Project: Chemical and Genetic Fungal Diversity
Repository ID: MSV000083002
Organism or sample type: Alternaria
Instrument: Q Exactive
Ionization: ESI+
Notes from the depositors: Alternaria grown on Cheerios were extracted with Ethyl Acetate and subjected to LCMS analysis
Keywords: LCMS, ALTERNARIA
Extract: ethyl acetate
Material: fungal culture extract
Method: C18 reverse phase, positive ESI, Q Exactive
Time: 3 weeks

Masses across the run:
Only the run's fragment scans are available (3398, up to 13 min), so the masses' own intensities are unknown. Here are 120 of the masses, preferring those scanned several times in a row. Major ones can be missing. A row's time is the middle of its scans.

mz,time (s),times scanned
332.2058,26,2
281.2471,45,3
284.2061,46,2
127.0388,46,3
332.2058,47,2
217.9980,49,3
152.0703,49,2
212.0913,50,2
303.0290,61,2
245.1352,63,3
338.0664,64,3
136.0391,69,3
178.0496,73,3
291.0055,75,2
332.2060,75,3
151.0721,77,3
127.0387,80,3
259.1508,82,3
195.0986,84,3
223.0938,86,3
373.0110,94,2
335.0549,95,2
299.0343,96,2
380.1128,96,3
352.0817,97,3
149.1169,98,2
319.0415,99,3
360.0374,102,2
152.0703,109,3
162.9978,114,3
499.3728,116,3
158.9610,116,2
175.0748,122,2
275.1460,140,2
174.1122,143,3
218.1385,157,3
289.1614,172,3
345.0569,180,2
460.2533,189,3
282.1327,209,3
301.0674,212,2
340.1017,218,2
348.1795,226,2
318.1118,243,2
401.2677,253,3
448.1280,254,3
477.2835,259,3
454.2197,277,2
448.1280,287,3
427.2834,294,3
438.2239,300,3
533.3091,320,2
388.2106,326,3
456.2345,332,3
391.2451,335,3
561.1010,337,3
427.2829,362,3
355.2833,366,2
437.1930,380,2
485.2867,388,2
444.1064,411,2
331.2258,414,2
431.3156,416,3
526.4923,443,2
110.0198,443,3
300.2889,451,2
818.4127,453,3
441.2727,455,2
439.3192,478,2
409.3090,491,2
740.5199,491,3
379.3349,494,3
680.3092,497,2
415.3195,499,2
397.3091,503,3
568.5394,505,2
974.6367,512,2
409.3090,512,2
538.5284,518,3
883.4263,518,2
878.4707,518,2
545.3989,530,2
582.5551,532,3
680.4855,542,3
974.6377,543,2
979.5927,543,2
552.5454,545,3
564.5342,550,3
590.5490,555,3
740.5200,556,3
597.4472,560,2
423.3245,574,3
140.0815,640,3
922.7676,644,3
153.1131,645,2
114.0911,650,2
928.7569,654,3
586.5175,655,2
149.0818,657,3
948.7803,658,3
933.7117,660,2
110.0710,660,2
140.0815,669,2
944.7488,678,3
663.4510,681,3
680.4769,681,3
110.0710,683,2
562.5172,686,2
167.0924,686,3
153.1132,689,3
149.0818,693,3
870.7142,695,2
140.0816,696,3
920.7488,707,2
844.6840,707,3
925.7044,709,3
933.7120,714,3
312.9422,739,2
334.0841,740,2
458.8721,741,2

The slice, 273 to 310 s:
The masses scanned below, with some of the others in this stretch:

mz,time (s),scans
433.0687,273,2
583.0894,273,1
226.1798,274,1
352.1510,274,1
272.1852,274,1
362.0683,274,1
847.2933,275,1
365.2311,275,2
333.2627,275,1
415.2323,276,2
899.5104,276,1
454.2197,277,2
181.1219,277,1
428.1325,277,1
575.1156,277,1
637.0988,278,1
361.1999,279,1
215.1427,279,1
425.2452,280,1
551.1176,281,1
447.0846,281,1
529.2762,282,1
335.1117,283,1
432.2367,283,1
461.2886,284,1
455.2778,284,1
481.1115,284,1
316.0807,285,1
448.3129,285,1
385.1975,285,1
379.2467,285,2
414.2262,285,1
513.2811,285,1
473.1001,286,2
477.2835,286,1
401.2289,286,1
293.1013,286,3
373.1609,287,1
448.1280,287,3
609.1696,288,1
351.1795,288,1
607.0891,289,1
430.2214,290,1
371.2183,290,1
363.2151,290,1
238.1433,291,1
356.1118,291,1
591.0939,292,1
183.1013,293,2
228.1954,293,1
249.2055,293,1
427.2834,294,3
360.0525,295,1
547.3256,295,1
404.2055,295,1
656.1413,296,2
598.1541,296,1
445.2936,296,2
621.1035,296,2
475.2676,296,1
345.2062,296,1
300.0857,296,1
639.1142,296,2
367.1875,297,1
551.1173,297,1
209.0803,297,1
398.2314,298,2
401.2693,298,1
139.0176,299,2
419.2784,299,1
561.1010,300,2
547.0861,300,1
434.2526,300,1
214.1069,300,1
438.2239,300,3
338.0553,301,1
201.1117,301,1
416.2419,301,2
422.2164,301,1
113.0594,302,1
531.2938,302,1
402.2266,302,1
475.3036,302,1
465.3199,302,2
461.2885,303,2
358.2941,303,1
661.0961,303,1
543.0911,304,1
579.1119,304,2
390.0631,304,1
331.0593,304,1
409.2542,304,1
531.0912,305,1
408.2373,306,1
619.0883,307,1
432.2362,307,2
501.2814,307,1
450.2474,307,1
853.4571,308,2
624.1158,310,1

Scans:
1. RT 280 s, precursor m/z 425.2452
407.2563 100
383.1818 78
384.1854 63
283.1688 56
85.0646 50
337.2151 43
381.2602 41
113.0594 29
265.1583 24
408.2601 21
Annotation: By mass alone: 113.0594 C6H9O2+, 85.0646 C5H9O+. No confident formula. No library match.

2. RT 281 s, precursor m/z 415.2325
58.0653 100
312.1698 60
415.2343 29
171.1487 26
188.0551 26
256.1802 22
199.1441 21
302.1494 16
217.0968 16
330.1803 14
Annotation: C22H30N4O4, [M+H]+: Tentoxin or an isomer (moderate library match). c1cccc(C=C2C(=O)NCC(=O)N(C)C(C)C(=O)NC(CC(C)C)C(=O)N2C)c1. Class: Organic acids and derivatives / Carboxylic acids and derivatives.
Peak formulas, by exact mass: m/z 58.0653 C3H8N+ | m/z 171.1487 C9H19N2O+ | m/z 199.1441 C10H19N2O2+ | m/z 217.0968 C12H13N2O2+ loss of C10H18N2O2 | m/z 256.1802 C16H22N3+ loss of C6H9NO4 | m/z 302.1494 C16H20N3O3+ loss of C6H11NO | m/z 312.1698 C18H22N3O2+ loss of C4H9NO2 | m/z 330.1803 C18H24N3O3+ loss of C4H7NO | m/z 415.2343 C22H31N4O4+ precursor

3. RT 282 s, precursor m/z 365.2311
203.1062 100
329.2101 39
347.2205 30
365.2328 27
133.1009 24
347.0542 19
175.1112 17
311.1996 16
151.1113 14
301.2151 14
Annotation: Ion formula C21H33O5+; adduct and structure open. Estimated probability 1.00.
Peak formulas, by exact mass: m/z 133.1009 C10H13+ | m/z 151.1113 C10H15O+ | m/z 175.1112 C12H15O+ loss of C9H18O4 | m/z 203.1062 C13H15O2+ loss of C8H18O3 | m/z 301.2151 C20H29O2+ loss of CH2O2 + H2O | m/z 311.1996 C21H27O2+ loss of 3 H2O | m/z 329.2101 C21H29O3+ loss of 2 H2O | m/z 347.2205 C21H31O4+ loss of H2O | m/z 365.2328 C21H33O5+ precursor

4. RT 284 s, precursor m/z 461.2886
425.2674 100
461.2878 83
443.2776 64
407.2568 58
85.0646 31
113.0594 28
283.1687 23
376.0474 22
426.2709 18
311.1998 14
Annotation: Ion formula C27H41O6+; adduct and structure open. Estimated probability 1.00.
Peak formulas, by exact mass: m/z 85.0646 C5H9O+ | m/z 113.0594 C6H9O2+ | m/z 283.1687 C19H23O2+ loss of C8H18O4 | m/z 311.1998 C21H27O2+ loss of C6H14O4 | m/z 407.2568 C27H35O3+ loss of 3 H2O | m/z 425.2674 C27H37O4+ loss of 2 H2O | m/z 443.2776 C27H39O5+ loss of H2O | m/z 461.2878 C27H41O6+ precursor

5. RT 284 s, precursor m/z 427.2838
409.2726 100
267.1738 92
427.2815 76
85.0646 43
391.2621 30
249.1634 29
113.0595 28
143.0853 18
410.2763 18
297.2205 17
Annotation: Ion formula C27H39O4+; adduct and structure open. Estimated probability 0.99. Likely class: Steroids and steroid derivatives.
Peak formulas, by exact mass: m/z 85.0646 C5H9O+ | m/z 113.0595 C6H9O2+ | m/z 143.0853 C11H11+ | m/z 249.1634 C19H21+ loss of C8H18O4 | m/z 267.1738 C19H23O+ loss of C8H16O3 | m/z 297.2205 C21H29O+ loss of C6H10O3 | m/z 391.2621 C27H35O2+ loss of 2 H2O | m/z 409.2726 C27H37O3+ loss of H2O | m/z 427.2815 C27H39O4+ precursor

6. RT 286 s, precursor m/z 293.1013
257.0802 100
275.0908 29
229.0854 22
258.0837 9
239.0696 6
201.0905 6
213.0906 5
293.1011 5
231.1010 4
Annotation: [M+H]+, C15H16O6, COc1cc(O)c2c(c1)C1=CC(O)C(O)CC1(C)OC2=O, Altenuene [level 2]. Class: Benzopyrans.
Peak formulas, by exact mass: m/z 201.0905 C13H13O2+ loss of C2H4O4 | m/z 213.0906 C14H13O2+ loss of CH4O4 | m/z 229.0854 C14H13O3+ loss of CH2O2 + H2O | m/z 231.1010 C14H15O3+ loss of CH2O3 | m/z 239.0696 C15H11O3+ loss of 3 H2O | m/z 257.0802 C15H13O4+ loss of 2 H2O | m/z 275.0908 C15H15O5+ loss of H2O | m/z 293.1011 C15H17O6+ precursor

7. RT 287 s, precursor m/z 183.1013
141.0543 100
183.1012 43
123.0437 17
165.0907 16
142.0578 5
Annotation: Ion C10H15O3+, likely [M+H]+ of C10H14O3; structure open. Estimated probability 0.97.
Structure candidates for C10H14O3 [M+H]+, most likely first: CC1CCC2=C(CC(O)CC2=O)O1 (in silico), p=6% | CC1CCC2=C(O1)C(O)CCC2=O (in silico), p=6% | CC(C)C1CC2=C(OCCO2)C1=O, p=3% | Phomopone A, CC1CCC2=C(CCC(O)C2=O)O1, p=3% | CC1CC(O)C2=C(CCCC2=O)O1 (in silico), p=3% | something else, p=79%
Peak formulas, by exact mass: m/z 123.0437 C7H7O2+ loss of C3H8O | m/z 141.0543 C7H9O3+ loss of C3H6 | m/z 165.0907 C10H13O2+ loss of H2O | m/z 183.1012 C10H15O3+ precursor

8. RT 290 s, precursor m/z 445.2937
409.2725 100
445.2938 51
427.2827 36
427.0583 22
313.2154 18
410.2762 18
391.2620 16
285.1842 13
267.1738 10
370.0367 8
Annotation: Ion formula C27H41O5+; adduct and structure open. Estimated probability 1.00.
Peak formulas, by exact mass: m/z 267.1738 C19H23O+ loss of C8H18O4 | m/z 285.1842 C19H25O2+ loss of C8H16O3 | m/z 313.2154 C21H29O2+ loss of C6H12O3 | m/z 391.2620 C27H35O2+ loss of 3 H2O | m/z 409.2725 C27H37O3+ loss of 2 H2O | m/z 427.2827 C27H39O4+ loss of H2O | m/z 445.2938 C27H41O5+ precursor

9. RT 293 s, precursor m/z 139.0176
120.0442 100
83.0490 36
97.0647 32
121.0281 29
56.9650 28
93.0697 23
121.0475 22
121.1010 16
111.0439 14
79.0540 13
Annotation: Reads as calcium adduct ion (CaC4H7N2O+). This scan alone may not settle the call. Estimated probability 0.77.

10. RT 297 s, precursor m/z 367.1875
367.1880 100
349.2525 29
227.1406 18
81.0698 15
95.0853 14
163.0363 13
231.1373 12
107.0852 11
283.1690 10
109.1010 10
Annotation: Ion C21H28NaO4+, likely [M+Na]+ of C21H28O4; structure open. Estimated probability 0.94.
Peak formulas, by exact mass: m/z 81.0698 C6H9+ | m/z 95.0853 C7H11+ | m/z 107.0852 C8H11+ | m/z 109.1010 C8H13+ | m/z 163.0363 C7H8NaO3+ | m/z 227.1406 C14H20NaO+ loss of C7H8O3 | m/z 231.1373 C15H19O2+ loss of C6H9NaO2 | m/z 283.1690 C19H23O2+ loss of C2H5NaO2 | m/z 367.1880 C21H28NaO4+ precursor

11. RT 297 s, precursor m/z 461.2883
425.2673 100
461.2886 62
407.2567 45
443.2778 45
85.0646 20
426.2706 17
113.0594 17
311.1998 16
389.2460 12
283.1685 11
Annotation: Ion C27H41O6+, likely [M+H]+ of C27H40O6; structure open. Estimated probability 0.79. Likely class: Steroids and steroid derivatives.
Peak formulas, by exact mass: m/z 85.0646 C5H9O+ | m/z 113.0594 C6H9O2+ | m/z 283.1685 C19H23O2+ loss of C8H18O4 | m/z 311.1998 C21H27O2+ loss of C6H14O4 | m/z 389.2460 C27H33O2+ | m/z 407.2567 C27H35O3+ loss of 3 H2O | m/z 425.2673 C27H37O4+ loss of 2 H2O | m/z 443.2778 C27H39O5+ loss of H2O | m/z 461.2886 C27H41O6+ precursor

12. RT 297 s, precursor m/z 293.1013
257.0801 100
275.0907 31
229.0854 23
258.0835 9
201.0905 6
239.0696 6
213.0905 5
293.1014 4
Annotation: Putatively Altenuene (C15H16O6, [M+H]+): c1(OC)cc(O)c2c(c1)C1=CC(O)C(O)CC1(C)OC2=O. Class: Benzopyrans.
Peak formulas, by exact mass: m/z 201.0905 C13H13O2+ loss of C2H4O4 | m/z 213.0905 C14H13O2+ loss of CH4O4 | m/z 229.0854 C14H13O3+ loss of CH2O2 + H2O | m/z 239.0696 C15H11O3+ loss of 3 H2O | m/z 257.0801 C15H13O4+ loss of 2 H2O | m/z 275.0907 C15H15O5+ loss of H2O | m/z 293.1014 C15H17O6+ precursor

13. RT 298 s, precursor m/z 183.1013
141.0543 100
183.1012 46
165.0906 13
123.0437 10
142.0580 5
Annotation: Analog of 2-Methyl-5-(prop-1-en-2-yl)cyclohex-3-enone (C=C(C)C1C=CC(C)C(=O)C1); mass difference +31.9898, +O2. Ion C10H15O3+, neutral C10H14O3. Probably two more oxygens; the site is not known. The formula is firmer than the structure.
Peak formulas, by exact mass: m/z 123.0437 C7H7O2+ loss of C3H8O | m/z 141.0543 C7H9O3+ loss of C3H6 | m/z 165.0906 C10H13O2+ loss of H2O | m/z 183.1012 C10H15O3+ precursor

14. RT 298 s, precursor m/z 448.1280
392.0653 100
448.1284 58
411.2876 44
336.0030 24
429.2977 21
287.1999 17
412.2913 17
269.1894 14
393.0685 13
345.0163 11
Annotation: Mass differences fit C4H8 to 392.0653. No confident formula. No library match.

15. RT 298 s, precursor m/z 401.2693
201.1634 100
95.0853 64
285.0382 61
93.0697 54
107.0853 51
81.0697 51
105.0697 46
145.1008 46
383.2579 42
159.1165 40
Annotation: Best ion formula, uncertain: C25H37O4+. This scan alone may not settle the call. Estimated probability 0.69.
Peak formulas, by exact mass: m/z 81.0697 C6H9+ | m/z 93.0697 C7H9+ | m/z 95.0853 C7H11+ | m/z 105.0697 C8H9+ | m/z 107.0853 C8H11+ | m/z 145.1008 C11H13+ | m/z 159.1165 C12H15+ | m/z 201.1634 C15H21+ | m/z 383.2579 C25H35O3+ loss of H2O

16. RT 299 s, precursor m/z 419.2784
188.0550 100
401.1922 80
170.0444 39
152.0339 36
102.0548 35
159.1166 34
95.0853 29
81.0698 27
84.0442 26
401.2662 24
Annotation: Ion formula C25H39O5+; adduct and structure open. This scan alone may not settle the call.

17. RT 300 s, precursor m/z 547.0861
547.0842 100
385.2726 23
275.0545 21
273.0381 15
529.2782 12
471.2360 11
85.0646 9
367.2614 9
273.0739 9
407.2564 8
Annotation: Ion formula C28H19O12+; adduct and structure open. This scan alone may not settle the call.

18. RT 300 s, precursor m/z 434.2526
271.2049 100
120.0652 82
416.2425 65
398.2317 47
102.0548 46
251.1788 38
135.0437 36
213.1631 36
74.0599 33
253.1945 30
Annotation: Ion C24H36NO6+, likely [M+H]+ of C24H35NO6; structure open. Estimated probability 0.89.
Peak formulas, by exact mass: m/z 74.0599 C3H8NO+ | m/z 102.0548 C4H8NO2+ | m/z 120.0652 C4H10NO3+ | m/z 135.0437 C8H7O2+ | m/z 213.1631 C16H21+ | m/z 251.1788 C19H23+ loss of C5H13NO6 | m/z 253.1945 C19H25+ loss of C5H11NO6 | m/z 271.2049 C19H27O+ loss of C5H9NO5 | m/z 398.2317 C24H32NO4+ loss of 2 H2O | m/z 416.2425 C24H34NO5+ loss of H2O

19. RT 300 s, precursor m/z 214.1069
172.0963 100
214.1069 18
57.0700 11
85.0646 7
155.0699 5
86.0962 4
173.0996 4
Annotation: Ion formula C10H16NO4+; adduct and structure open. Estimated probability 1.00.
Peak formulas, by exact mass: m/z 57.0700 C4H9+ loss of C6H7NO4 | m/z 85.0646 C5H9O+ loss of C5H7NO3 | m/z 86.0962 C5H12N+ loss of C5H4O4 | m/z 155.0699 C8H11O3+ loss of C2H5NO | m/z 172.0963 C8H14NO3+ loss of C2H2O | m/z 214.1069 C10H16NO4+ precursor

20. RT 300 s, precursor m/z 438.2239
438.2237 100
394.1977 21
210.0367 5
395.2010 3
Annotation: Ion C24H33NNaO5+, likely [M+Na]+ of C24H33NO5; structure open. Estimated probability 0.96.
Peak formulas, by exact mass: m/z 210.0367 C7H9NNaO5+ | m/z 394.1977 C22H29NNaO4+ loss of C2H4O | m/z 438.2237 C24H33NNaO5+ precursor

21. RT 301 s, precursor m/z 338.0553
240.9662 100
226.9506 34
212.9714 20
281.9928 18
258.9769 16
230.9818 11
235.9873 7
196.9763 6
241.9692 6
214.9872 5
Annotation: Likely inorganic or metal-containing ion. Estimated probability 0.80.

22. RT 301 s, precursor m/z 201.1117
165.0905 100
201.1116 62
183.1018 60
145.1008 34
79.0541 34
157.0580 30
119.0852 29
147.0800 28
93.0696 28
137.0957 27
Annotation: Ion C10H17O4+, likely [M+H]+ of C10H16O4; structure open. Estimated probability 0.88.
Peak formulas, by exact mass: m/z 79.0541 C6H7+ loss of C4H10O4 | m/z 93.0696 C7H9+ loss of C3H8O4 | m/z 119.0852 C9H11+ | m/z 137.0957 C9H13O+ loss of CH2O2 + H2O | m/z 147.0800 C10H11O+ loss of 3 H2O | m/z 165.0905 C10H13O2+ loss of 2 H2O | m/z 183.1018 C10H15O3+ loss of H2O | m/z 201.1116 C10H17O4+ precursor

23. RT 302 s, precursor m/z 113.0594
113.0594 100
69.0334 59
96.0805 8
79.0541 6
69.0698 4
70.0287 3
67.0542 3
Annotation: [M+H-H2O]+ of C6H10O3; best candidate, uncertain: (Hydroxyethyl)methacrylate, C=C(C)C(=O)OCCO. Estimated probability 0.67.
Structure candidates for C6H10O3 [M+H-H2O]+, most likely first: (Hydroxyethyl)methacrylate, C=C(C)C(=O)OCCO, p=67% | something else, p=33%
Peak formulas, by exact mass: m/z 67.0542 C5H7+ loss of CH2O2 | m/z 69.0334 C4H5O+ loss of C2H4O | m/z 69.0698 C5H9+ loss of CO2 | m/z 113.0594 C6H9O2+ precursor

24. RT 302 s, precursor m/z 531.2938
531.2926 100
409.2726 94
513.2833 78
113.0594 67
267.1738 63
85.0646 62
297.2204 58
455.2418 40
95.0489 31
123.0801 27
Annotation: Ion formula C30H43O8+; adduct and structure open. Estimated probability 0.98.
Peak formulas, by exact mass: m/z 85.0646 C5H9O+ | m/z 95.0489 C6H7O+ | m/z 113.0594 C6H9O2+ | m/z 123.0801 C8H11O+ | m/z 267.1738 C19H23O+ | m/z 297.2204 C21H29O+ | m/z 409.2726 C27H37O3+ loss of C3H6O5 | m/z 455.2418 C27H35O6+ loss of C3H8O2 | m/z 513.2833 C30H41O7+ loss of H2O | m/z 531.2926 C30H43O8+ precursor

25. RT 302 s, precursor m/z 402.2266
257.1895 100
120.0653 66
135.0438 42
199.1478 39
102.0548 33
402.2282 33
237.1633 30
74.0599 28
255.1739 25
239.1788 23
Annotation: Ion formula C23H32NO5+; adduct and structure open. Estimated probability 0.95.
Peak formulas, by exact mass: m/z 74.0599 C3H8NO+ | m/z 102.0548 C4H8NO2+ | m/z 120.0653 C4H10NO3+ | m/z 135.0438 C8H7O2+ | m/z 199.1478 C15H19+ | m/z 237.1633 C18H21+ loss of C5H11NO5 | m/z 239.1788 C18H23+ loss of C5H9NO5 | m/z 255.1739 C18H23O+ loss of C5H9NO4 | m/z 257.1895 C18H25O+ loss of C5H7NO4 | m/z 402.2282 C23H32NO5+ precursor

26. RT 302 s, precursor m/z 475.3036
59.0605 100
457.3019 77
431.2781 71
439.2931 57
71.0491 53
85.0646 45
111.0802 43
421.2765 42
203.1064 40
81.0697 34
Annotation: Best ion formula, uncertain: C28H43O6+. This scan alone may not settle the call. Estimated probability 0.86.
Peak formulas, by exact mass: m/z 71.0491 C4H7O+ | m/z 81.0697 C6H9+ | m/z 85.0646 C5H9O+ | m/z 111.0802 C7H11O+ | m/z 203.1064 C13H15O2+ | m/z 431.2781 C26H39O5+ loss of C2H4O

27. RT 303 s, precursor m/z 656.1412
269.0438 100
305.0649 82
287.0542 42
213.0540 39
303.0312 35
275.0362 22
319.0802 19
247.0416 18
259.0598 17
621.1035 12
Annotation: Ion C31H30NO13S+, likely [M+NH4]+ of C31H26O13S; structure open. Estimated probability 0.76.
Peak formulas, by exact mass: m/z 213.0540 C13H9O3+ | m/z 247.0416 C13H11O3S+ | m/z 259.0598 C14H11O5+ | m/z 269.0438 C15H9O5+ | m/z 275.0362 C14H11O4S+ | m/z 287.0542 C15H11O6+ | m/z 303.0312 C15H11O5S+ | m/z 305.0649 C15H13O7+ | m/z 319.0802 C16H15O7+ | m/z 621.1035 C31H25O12S+ loss of H2O + NH3

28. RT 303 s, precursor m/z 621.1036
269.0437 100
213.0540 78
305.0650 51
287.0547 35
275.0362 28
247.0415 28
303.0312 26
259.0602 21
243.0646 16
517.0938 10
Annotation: Comes out with scan 27, and together they fit one molecule, C31H26O13S, as [M+NH4]+ there and [M+H-H2O]+ here. Going by this scan only: Ranked ion formulas (unconfirmed): C22H25N2O19+, score 0.18. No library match.

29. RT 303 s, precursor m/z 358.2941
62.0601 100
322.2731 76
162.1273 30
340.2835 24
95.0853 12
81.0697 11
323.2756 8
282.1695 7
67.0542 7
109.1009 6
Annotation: Ion formula C20H40NO4+; adduct and structure open. Estimated probability 0.99.
Peak formulas, by exact mass: m/z 62.0601 C2H8NO+ | m/z 67.0542 C5H7+ | m/z 81.0697 C6H9+ | m/z 95.0853 C7H11+ | m/z 109.1009 C8H13+ | m/z 162.1273 C11H16N+ | m/z 322.2731 C20H36NO2+ loss of 2 H2O | m/z 340.2835 C20H38NO3+ loss of H2O

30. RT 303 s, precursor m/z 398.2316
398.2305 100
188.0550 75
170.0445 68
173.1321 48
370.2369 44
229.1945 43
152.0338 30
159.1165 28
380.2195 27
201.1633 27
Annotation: Ion C24H32NO4+, likely [M+H]+ of C24H31NO4; structure open. Estimated probability 0.89. Likely class: Pyrrolines.
Structure candidates for C24H31NO4 [M+H]+, most likely first: Altercrasin E, CC=CC1C=C2C=CC3CC(C)CCC3C2(C)C(=O)C12C(=O)NC(C(C)O)C2=O, p=15% | CC=CC=CC1C=CC2CC(C)C=CC2C1(C)C(O)=C1C(=O)NC(C(C)O)C1=O (in silico), p=10% | something else, p=75%
Peak formulas, by exact mass: m/z 152.0338 C7H6NO3+ | m/z 159.1165 C12H15+ | m/z 170.0445 C7H8NO4+ | m/z 173.1321 C13H17+ | m/z 201.1633 C15H21+ loss of C9H11NO4 | m/z 229.1945 C17H25+ loss of C7H7NO4 | m/z 370.2369 C23H32NO3+ loss of CO | m/z 398.2305 C24H32NO4+ precursor

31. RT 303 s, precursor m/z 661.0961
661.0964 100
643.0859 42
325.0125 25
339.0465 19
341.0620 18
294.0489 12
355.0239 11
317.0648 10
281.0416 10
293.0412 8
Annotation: Ion C31H26NaO13S+, likely [M+Na]+ of C31H26O13S; structure open. Another ion of the same compound would help confirm this. Estimated probability 0.71.
Peak formulas, by exact mass: m/z 643.0859 C31H24NaO12S+ loss of H2O | m/z 661.0964 C31H26NaO13S+ precursor

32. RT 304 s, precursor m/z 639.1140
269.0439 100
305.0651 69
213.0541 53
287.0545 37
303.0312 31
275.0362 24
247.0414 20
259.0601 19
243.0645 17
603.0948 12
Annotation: Comes out with scan 27, and together they fit one molecule, C31H26O13S, as [M+NH4]+ there and [M+H]+ here. That would make the ion C31H27O13S+.
Peak formulas, by exact mass: m/z 213.0541 C13H9O3+ | m/z 243.0645 C14H11O4+ | m/z 247.0414 C13H11O3S+ | m/z 259.0601 C14H11O5+ | m/z 269.0439 C15H9O5+ | m/z 275.0362 C14H11O4S+ | m/z 287.0545 C15H11O6+ | m/z 303.0312 C15H11O5S+ | m/z 305.0651 C15H13O7+ | m/z 603.0948 C31H23O11S+ loss of 2 H2O

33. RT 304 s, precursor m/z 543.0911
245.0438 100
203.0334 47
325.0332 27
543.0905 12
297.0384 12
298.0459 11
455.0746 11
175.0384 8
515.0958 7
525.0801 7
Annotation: Ion C29H19O11+, likely [M+H]+ of C29H18O11; structure open. Estimated probability 0.89.
Peak formulas, by exact mass: m/z 175.0384 C10H7O3+ | m/z 203.0334 C11H7O4+ | m/z 245.0438 C13H9O5+ | m/z 297.0384 C16H9O6+ | m/z 298.0459 C16H10O6+• | m/z 325.0332 C17H9O7+ | m/z 455.0746 C26H15O8+ loss of C3H4O3 | m/z 515.0958 C28H19O10+ loss of CO | m/z 525.0801 C29H17O10+ loss of H2O | m/z 543.0905 C29H19O11+ precursor

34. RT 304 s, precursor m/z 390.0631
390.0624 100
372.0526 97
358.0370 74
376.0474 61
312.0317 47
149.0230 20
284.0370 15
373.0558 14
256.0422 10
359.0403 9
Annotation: Ion C18H16NO7S+, likely [M+H]+ of C18H15NO7S; structure open. Estimated probability 0.81.
Peak formulas, by exact mass: m/z 149.0230 C8H5O3+ | m/z 256.0422 C14H10NO2S+ loss of C4H6O5 | m/z 284.0370 C15H10NO3S+ loss of C3H6O4 | m/z 312.0317 C16H10NO4S+ loss of C2H6O3 | m/z 358.0370 C17H12NO6S+ loss of CH4O | m/z 372.0526 C18H14NO6S+ loss of H2O | m/z 376.0474 C17H14NO7S+ loss of CH2 | m/z 390.0624 C18H16NO7S+ precursor

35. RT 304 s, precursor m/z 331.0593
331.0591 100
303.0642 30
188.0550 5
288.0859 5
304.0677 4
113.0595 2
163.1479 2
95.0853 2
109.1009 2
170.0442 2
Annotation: Best ion formula, uncertain: C20H11O5+. May be an in-source fragment. Estimated probability 0.63.
Peak formulas, by exact mass: m/z 303.0642 C19H11O4+ loss of CO | m/z 331.0591 C20H11O5+ precursor

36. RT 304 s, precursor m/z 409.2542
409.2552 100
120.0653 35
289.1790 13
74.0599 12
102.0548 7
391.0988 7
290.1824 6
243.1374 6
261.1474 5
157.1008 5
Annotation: Best ion formula, uncertain: C21H38NaO6+. Another ion of the same compound would help confirm this.

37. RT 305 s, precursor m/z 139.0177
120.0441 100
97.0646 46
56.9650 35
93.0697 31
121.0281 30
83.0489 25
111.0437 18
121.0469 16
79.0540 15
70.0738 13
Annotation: Reads as calcium adduct ion (CaC4H7N2O+). This scan alone may not settle the call. Estimated probability 0.77.

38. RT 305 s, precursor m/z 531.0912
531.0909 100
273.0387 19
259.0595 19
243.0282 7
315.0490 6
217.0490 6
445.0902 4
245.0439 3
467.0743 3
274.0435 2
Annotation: Ion C28H19O11+, likely [M+H]+ of C28H18O11; structure open. Estimated probability 0.98.
Structure candidates for C28H18O11 [M+H]+, most likely first: dialtenuisol, COc1cc(O)c2c(=O)oc3c(-c4c(O)cc5c(c4O)c(=O)oc4cc(O)cc(C)c45)c(O)c(O)cc3c2c1, p=16% | something else, p=84%
Peak formulas, by exact mass: m/z 217.0490 C12H9O4+ | m/z 243.0282 C13H7O5+ | m/z 245.0439 C13H9O5+ | m/z 259.0595 C14H11O5+ | m/z 273.0387 C14H9O6+ | m/z 315.0490 C16H11O7+ | m/z 445.0902 C25H17O8+ loss of C3H2O3 | m/z 467.0743 C27H15O8+ loss of CH2O2 + H2O | m/z 531.0909 C28H19O11+ precursor

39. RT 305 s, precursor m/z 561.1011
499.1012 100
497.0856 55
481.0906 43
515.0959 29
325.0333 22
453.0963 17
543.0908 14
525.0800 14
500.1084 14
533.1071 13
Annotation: Ion C29H21O12+, likely [M+H]+ of C29H20O12; structure open. Estimated probability 0.94.
Structure candidates for C29H20O12 [M+H]+, most likely first: Verrulactone E, COc1cc(O)c2c(c1)C1=CC(=O)C3(O)c4c(OC)cc(O)c5c(=O)oc6cc(O)c(O)c(c6c45)C3C1(C)OC2=O, p=8% | Alternarlactone B, COc1cc(O)c2c(c1)C1=CC(=O)C3(O)Oc4c(O)cc5oc(=O)c6c(O)cc(OC)cc6c5c4C3C1(C)OC2=O, p=3% | something else, p=89%
Peak formulas, by exact mass: m/z 325.0333 C17H9O7+ | m/z 453.0963 C27H17O7+ loss of C2H4O5 | m/z 481.0906 C28H17O8+ loss of CH4O4 | m/z 497.0856 C28H17O9+ loss of CH2O2 + H2O | m/z 499.1012 C28H19O9+ loss of CH2O3 | m/z 500.1084 C28H20O9+• | m/z 515.0959 C28H19O10+ loss of CH2O2 | m/z 525.0800 C29H17O10+ loss of 2 H2O | m/z 533.1071 C28H21O11+ loss of CO | m/z 543.0908 C29H19O11+ loss of H2O

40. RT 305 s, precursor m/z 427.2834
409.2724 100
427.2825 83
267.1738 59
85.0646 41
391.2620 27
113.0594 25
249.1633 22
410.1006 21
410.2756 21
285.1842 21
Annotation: Ion formula C27H39O4+; adduct and structure open. Estimated probability 0.99. Likely class: Steroids and steroid derivatives.
Peak formulas, by exact mass: m/z 85.0646 C5H9O+ | m/z 113.0594 C6H9O2+ | m/z 249.1633 C19H21+ loss of C8H18O4 | m/z 267.1738 C19H23O+ loss of C8H16O3 | m/z 285.1842 C19H25O2+ loss of C8H14O2 | m/z 391.2620 C27H35O2+ loss of 2 H2O | m/z 409.2724 C27H37O3+ loss of H2O | m/z 427.2825 C27H39O4+ precursor

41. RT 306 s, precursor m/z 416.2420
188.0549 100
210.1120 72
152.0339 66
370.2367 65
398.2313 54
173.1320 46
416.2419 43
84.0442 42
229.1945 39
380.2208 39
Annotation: Ion C24H34NO5+, likely [M+H]+ of C24H33NO5; structure open. Estimated probability 0.99.
Peak formulas, by exact mass: m/z 84.0442 C4H6NO+ | m/z 152.0339 C7H6NO3+ | m/z 173.1320 C13H17+ | m/z 188.0549 C7H10NO5+ | m/z 210.1120 C11H16NO3+ | m/z 229.1945 C17H25+ loss of C7H9NO5 | m/z 370.2367 C23H32NO3+ loss of CH2O2 | m/z 380.2208 C24H30NO3+ loss of 2 H2O | m/z 398.2313 C24H32NO4+ loss of H2O | m/z 416.2419 C24H34NO5+ precursor

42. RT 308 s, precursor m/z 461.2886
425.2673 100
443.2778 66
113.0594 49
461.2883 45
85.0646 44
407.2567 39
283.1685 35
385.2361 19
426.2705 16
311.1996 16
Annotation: Ion formula C27H41O6+; adduct and structure open. Estimated probability 1.00.
Peak formulas, by exact mass: m/z 85.0646 C5H9O+ | m/z 113.0594 C6H9O2+ | m/z 283.1685 C19H23O2+ loss of C8H18O4 | m/z 311.1996 C21H27O2+ loss of C6H14O4 | m/z 385.2361 C24H33O4+ loss of C3H8O2 | m/z 407.2567 C27H35O3+ loss of 3 H2O | m/z 425.2673 C27H37O4+ loss of 2 H2O | m/z 443.2778 C27H39O5+ loss of H2O | m/z 461.2883 C27H41O6+ precursor

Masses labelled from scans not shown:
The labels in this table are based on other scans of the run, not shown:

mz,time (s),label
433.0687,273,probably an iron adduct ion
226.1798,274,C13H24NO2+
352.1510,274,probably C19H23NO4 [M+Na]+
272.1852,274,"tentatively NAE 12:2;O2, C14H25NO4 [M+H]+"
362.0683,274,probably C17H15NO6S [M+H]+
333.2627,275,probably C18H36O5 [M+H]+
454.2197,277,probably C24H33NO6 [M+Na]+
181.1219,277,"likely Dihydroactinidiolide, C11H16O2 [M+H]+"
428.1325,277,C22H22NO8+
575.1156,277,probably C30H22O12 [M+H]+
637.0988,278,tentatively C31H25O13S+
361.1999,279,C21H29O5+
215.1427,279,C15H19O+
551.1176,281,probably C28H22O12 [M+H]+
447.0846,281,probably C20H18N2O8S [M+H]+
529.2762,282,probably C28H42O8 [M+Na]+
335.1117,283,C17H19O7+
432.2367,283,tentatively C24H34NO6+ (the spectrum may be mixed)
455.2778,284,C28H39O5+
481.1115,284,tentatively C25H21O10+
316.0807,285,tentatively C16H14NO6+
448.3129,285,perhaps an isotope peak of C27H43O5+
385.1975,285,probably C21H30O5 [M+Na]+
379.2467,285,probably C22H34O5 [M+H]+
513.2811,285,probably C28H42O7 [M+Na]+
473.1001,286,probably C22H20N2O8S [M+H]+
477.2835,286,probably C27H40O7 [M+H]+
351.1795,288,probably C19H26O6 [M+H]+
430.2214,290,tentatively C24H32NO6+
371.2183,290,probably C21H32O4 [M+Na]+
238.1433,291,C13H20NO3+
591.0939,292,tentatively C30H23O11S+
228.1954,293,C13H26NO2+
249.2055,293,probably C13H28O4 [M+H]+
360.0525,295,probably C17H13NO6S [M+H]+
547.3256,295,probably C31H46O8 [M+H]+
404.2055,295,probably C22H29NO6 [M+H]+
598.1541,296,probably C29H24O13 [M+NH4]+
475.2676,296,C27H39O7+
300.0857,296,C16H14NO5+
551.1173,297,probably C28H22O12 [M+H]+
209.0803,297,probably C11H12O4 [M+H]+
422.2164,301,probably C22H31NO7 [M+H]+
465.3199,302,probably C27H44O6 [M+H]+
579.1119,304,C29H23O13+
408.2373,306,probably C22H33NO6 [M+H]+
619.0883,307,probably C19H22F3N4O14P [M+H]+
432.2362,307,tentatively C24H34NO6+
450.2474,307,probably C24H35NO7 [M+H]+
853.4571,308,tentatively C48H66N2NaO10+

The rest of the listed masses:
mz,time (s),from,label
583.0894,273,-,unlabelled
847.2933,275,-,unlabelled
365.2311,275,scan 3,C21H33O5+
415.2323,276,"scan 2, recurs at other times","tentatively Tentoxin or an isomer, C22H30N4O4 [M+H]+ (perhaps background, or a peak's tail)"
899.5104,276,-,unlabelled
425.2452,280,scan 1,unlabelled
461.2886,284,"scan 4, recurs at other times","C27H41O6+ (perhaps background, or a peak's tail)"
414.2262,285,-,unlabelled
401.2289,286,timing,probably [M+Na]+ of the molecule that gives 379.2467 (C22H34O5)
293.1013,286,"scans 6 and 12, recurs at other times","putatively Altenuene, C15H16O6 [M+H]+ (perhaps background, or a peak's tail)"
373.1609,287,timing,probably [M+Na]+ of the molecule that gives 351.1795 (C19H26O6)
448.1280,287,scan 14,unlabelled
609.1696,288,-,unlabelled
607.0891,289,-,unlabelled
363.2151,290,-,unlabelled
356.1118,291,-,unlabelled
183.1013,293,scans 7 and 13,probably C10H14O3 [M+H]+
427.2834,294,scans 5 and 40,C27H39O4+
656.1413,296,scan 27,probably C31H26O13S [M+NH4]+
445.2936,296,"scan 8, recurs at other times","C27H41O5+ (perhaps background, or a peak's tail)"
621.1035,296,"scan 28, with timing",probably [M+H-H2O]+ of the molecule that gives 656.1413 (C31H26O13S)
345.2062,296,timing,probably [M+H]+ of the molecule that gives 367.1875 (C21H28O4)
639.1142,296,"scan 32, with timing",probably [M+H]+ of the molecule that gives 656.1413 (C31H26O13S)
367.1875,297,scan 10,probably C21H28O4 [M+Na]+
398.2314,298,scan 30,probably C24H31NO4 [M+H]+
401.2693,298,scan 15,tentatively C25H37O4+
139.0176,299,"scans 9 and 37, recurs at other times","probably a calcium adduct ion (perhaps background, or a peak's tail)"
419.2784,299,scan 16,probably C25H39O5+
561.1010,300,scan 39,probably C29H20O12 [M+H]+
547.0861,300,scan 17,probably C28H19O12+
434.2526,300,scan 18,probably C24H35NO6 [M+H]+
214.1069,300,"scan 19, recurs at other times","C10H16NO4+ (perhaps background, or a peak's tail)"
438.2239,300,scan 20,probably C24H33NO5 [M+Na]+
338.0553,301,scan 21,probably an inorganic or metal-containing ion
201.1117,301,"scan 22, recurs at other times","probably C10H16O4 [M+H]+ (perhaps background, or a peak's tail)"
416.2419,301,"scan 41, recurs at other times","probably C24H33NO5 [M+H]+ (perhaps background, or a peak's tail)"
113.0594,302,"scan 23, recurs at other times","tentatively (Hydroxyethyl)methacrylate, C6H10O3 [M+H-H2O]+, usually a lab contaminant (perhaps background, or a peak's tail)"
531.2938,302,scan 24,C30H43O8+
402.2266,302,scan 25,C23H32NO5+
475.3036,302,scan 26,tentatively C28H43O6+
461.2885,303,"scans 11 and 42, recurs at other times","probably C27H40O6 [M+H]+ (perhaps background, or a peak's tail)"
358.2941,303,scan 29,C20H40NO4+
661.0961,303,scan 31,probably C31H26O13S [M+Na]+
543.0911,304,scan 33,probably C29H18O11 [M+H]+
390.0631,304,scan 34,probably C18H15NO7S [M+H]+
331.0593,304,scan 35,tentatively C20H11O5+
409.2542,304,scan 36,tentatively C21H38NaO6+
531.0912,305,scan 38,probably C28H18O11 [M+H]+
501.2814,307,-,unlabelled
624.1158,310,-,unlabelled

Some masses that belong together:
- At 285 s, 2 masses probably come from one molecule, C22H34O5: 379.2467 [M+H]+ and 401.2289 [M+Na]+.
- At 288 s, 2 masses probably come from one molecule, C19H26O6: 351.1795 [M+H]+ and 373.1609 [M+Na]+.
- At 296 s, 3 masses probably come from one molecule, C31H26O13S: 656.1413 [M+NH4]+, 639.1142 [M+H]+ and 621.1035 [M+H-H2O]+.
- At 297 s, 2 masses probably come from one molecule, C21H28O4: 367.1875 [M+Na]+ and 345.2062 [M+H]+.